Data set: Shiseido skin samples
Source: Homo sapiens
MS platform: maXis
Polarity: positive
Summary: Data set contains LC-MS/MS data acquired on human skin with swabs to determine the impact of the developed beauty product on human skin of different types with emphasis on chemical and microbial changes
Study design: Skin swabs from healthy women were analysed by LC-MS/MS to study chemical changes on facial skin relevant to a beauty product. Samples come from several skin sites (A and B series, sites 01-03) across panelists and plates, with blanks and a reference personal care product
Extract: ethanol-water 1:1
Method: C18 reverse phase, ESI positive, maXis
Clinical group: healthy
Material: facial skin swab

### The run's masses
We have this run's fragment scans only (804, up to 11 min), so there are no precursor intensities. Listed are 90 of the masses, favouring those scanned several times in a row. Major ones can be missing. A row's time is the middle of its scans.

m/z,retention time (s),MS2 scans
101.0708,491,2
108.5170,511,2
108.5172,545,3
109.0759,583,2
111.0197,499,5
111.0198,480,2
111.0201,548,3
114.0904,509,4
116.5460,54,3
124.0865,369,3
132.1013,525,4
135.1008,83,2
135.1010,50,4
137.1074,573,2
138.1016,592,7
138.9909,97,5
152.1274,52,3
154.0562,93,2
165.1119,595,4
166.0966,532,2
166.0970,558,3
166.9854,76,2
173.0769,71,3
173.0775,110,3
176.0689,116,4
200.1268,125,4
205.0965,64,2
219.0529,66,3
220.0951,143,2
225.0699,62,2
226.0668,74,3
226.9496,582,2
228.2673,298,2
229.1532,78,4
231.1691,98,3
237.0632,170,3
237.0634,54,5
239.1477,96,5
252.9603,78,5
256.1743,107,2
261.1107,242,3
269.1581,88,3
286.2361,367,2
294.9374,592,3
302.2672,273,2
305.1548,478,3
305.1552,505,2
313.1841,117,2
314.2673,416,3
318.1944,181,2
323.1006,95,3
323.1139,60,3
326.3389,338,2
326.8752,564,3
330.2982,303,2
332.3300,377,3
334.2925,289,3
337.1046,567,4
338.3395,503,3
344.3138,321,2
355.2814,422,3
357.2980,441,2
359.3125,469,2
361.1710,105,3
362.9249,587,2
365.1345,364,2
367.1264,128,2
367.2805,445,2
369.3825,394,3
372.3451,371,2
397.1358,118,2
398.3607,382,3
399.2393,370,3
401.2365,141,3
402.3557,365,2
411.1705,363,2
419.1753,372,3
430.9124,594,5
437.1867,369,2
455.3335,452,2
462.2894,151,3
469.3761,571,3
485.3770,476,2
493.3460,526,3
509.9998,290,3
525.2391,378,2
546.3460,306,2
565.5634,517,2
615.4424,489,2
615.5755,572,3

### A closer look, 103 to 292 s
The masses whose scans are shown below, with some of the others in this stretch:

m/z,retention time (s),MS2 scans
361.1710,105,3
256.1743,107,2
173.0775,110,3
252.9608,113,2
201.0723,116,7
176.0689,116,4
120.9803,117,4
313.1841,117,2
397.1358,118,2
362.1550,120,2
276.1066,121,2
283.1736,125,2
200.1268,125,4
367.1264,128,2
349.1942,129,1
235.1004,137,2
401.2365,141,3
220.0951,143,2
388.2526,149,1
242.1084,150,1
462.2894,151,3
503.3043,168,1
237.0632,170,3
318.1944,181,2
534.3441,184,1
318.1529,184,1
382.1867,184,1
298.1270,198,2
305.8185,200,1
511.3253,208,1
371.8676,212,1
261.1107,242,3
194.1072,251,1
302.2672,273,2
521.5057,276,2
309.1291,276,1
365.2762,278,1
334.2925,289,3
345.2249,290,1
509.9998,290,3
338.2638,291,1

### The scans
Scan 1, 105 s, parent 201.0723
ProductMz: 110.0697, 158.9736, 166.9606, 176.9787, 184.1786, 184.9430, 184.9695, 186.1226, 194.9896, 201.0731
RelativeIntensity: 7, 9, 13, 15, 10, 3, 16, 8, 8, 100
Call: Likely inorganic or metal-containing ion. This scan alone may not settle the call. Estimated probability 0.76.

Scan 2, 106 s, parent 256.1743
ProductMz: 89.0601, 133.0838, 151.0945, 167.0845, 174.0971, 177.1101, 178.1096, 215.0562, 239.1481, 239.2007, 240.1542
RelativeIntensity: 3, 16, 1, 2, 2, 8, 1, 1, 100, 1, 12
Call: Likely pentaethylene glycol, OCCOCCOCCOCCOCCO (C10H22O6, [M+NH4]+). This scan alone may not settle the call. Estimated probability 0.82.
Candidates for C10H22O6 [M+NH4]+, with the chance of each:
- pentaethylene glycol, OCCOCCOCCOCCOCCO 0.82
- none of these 0.18
Annotated peaks:
- m/z 239.1481 C10H23O6+ (loss of NH3)

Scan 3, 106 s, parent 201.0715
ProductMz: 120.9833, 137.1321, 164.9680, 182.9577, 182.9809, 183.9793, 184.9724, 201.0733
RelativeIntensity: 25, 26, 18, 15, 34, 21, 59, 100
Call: Likely inorganic or metal-containing ion. This scan alone may not settle the call. Estimated probability 0.67.

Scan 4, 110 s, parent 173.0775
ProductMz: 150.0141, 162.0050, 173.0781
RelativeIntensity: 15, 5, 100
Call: Ion formula probably C6H14NaO4+. Another ion of the same compound would help confirm this.

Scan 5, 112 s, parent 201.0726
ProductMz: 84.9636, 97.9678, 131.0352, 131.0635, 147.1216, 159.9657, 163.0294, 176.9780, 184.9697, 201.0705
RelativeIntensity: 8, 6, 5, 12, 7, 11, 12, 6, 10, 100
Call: Likely inorganic or metal-containing ion. This scan alone may not settle the call. Estimated probability 0.72.

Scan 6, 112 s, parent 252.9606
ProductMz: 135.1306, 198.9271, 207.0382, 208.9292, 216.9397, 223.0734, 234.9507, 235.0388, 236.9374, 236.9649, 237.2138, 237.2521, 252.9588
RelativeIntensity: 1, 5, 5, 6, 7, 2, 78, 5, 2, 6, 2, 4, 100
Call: Likely inorganic or metal-containing ion. Estimated probability 0.80.

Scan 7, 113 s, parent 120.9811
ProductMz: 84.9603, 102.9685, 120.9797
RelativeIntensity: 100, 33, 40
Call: Likely inorganic or metal-containing ion. This scan alone may not settle the call. Estimated probability 0.78.

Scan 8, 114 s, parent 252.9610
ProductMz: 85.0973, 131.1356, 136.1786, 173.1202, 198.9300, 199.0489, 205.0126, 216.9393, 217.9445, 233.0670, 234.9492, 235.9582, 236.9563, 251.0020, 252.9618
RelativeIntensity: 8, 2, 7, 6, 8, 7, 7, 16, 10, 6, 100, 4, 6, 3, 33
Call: Likely inorganic or metal-containing ion. Estimated probability 0.80.

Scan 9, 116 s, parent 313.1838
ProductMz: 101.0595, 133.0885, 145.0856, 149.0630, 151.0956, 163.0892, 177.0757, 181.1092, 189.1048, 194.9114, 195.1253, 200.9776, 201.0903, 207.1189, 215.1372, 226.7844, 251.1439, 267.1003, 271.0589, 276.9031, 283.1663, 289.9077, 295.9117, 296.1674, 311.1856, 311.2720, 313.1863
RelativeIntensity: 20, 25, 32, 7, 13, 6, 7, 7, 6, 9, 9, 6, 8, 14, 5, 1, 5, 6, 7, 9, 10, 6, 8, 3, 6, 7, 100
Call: The ion is C13H29O8+. This scan alone may not settle the call.

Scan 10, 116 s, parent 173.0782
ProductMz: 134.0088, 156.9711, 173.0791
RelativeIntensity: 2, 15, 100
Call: Ion formula probably C6H14NaO4+. Another ion of the same compound would help confirm this.

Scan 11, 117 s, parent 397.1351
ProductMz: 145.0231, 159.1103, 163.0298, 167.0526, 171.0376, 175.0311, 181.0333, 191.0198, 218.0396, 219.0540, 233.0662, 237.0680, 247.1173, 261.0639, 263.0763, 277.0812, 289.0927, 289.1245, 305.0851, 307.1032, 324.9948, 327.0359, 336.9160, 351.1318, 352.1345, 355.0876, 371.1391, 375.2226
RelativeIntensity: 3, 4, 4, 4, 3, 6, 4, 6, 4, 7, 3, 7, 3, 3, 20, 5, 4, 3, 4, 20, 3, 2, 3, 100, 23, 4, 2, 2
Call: Neutral losses: CH2O2 to 351.1318. Ranked ion formulas (unconfirmed): C16H21N4O8+ 0.23.

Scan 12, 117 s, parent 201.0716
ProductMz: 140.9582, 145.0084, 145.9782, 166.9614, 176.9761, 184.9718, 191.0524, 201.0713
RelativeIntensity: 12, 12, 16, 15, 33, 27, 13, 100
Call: Likely inorganic or metal-containing ion. This scan alone may not settle the call. Estimated probability 0.72.

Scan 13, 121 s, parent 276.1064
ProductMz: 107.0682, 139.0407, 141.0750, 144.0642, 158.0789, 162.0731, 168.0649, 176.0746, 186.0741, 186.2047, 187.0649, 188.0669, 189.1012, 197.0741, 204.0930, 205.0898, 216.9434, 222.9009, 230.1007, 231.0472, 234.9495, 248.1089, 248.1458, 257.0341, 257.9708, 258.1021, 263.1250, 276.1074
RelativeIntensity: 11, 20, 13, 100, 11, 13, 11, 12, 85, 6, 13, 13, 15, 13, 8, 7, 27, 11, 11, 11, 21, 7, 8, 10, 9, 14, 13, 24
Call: Neutral losses: C2H7N to 231.0472, CH2O2 to 230.1007, C5H8O4 to 144.0642.

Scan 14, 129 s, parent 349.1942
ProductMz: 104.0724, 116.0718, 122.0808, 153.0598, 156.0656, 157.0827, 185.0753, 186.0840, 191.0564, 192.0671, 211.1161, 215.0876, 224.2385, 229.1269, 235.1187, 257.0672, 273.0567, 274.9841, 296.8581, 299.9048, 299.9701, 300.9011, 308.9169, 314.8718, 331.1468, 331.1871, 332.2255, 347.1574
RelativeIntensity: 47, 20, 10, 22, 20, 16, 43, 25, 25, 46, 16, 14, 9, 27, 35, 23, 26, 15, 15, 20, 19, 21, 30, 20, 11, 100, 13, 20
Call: Low-mass fragments fit 122.0808 C4H12NO3+, 116.0718 C5H10NO2+, 104.0724 C4H10NO2+.

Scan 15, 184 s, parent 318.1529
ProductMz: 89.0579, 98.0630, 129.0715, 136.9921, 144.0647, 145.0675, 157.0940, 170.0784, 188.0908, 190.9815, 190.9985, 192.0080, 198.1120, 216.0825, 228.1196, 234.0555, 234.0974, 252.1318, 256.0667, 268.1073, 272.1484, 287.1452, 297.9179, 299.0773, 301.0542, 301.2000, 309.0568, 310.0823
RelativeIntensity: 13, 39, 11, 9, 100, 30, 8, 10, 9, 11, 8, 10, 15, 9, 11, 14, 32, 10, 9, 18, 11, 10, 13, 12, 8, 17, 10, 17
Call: Ion formula probably C14H24NO7+. Much of the strong signal is not assigned to this ion.

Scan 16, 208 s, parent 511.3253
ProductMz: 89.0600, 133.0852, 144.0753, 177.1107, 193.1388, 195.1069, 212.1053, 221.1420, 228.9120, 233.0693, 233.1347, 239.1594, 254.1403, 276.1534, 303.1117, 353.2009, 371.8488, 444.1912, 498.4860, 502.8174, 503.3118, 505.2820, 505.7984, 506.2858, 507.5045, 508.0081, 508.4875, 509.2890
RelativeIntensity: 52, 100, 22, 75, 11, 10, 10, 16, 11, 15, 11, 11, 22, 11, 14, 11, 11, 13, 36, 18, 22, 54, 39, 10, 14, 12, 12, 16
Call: Ion formula probably C28H47O8+. Much of the strong signal is not assigned to this ion.

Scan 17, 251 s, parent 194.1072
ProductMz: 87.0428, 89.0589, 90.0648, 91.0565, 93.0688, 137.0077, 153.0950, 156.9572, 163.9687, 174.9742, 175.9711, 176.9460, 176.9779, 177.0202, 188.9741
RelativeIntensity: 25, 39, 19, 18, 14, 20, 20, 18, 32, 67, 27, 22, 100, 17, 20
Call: Unassigned.

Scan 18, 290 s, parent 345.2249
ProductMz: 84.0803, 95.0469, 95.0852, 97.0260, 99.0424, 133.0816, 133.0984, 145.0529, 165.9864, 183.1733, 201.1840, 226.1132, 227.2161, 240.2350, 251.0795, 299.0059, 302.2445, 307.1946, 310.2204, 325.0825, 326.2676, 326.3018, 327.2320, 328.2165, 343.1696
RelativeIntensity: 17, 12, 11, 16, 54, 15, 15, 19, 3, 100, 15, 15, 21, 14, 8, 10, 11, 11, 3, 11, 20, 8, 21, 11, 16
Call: Neutral losses: C6H10O5 to 183.1733. Low-mass fragments fit 84.0803 C5H10N+.

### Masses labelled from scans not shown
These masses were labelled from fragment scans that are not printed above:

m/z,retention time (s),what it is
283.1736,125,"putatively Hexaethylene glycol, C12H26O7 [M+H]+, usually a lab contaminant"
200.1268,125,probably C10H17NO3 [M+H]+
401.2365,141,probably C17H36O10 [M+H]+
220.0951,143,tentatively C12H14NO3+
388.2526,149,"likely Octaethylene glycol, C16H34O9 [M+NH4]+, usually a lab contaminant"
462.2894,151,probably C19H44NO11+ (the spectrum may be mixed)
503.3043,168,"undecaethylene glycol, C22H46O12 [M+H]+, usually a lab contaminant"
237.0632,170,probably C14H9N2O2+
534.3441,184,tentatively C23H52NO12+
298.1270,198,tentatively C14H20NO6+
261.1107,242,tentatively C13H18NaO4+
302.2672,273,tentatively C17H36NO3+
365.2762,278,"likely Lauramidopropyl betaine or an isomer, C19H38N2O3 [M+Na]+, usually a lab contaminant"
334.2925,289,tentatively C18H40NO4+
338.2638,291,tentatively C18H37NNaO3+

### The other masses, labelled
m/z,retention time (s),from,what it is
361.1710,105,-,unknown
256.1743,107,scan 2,"likely pentaethylene glycol, C10H22O6 [M+NH4]+, usually a lab contaminant"
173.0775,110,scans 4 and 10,tentatively C6H14NaO4+
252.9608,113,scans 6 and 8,probably an inorganic or metal-containing ion
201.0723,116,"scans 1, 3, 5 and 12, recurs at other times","probably an inorganic or metal-containing ion (perhaps background, or a peak's tail)"
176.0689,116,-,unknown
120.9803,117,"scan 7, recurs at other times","probably an inorganic or metal-containing ion (perhaps background, or a peak's tail)"
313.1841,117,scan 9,probably C13H29O8+
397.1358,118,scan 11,unknown
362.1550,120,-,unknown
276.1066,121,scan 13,unknown
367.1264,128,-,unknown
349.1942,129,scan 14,unknown
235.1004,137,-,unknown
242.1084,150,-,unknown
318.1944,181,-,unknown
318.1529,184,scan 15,tentatively C14H24NO7+ (the spectrum may be mixed)
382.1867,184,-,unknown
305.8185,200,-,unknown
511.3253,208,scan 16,tentatively C28H47O8+ (the spectrum may be mixed)
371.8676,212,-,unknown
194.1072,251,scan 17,unknown
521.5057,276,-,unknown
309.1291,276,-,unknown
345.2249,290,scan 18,unknown
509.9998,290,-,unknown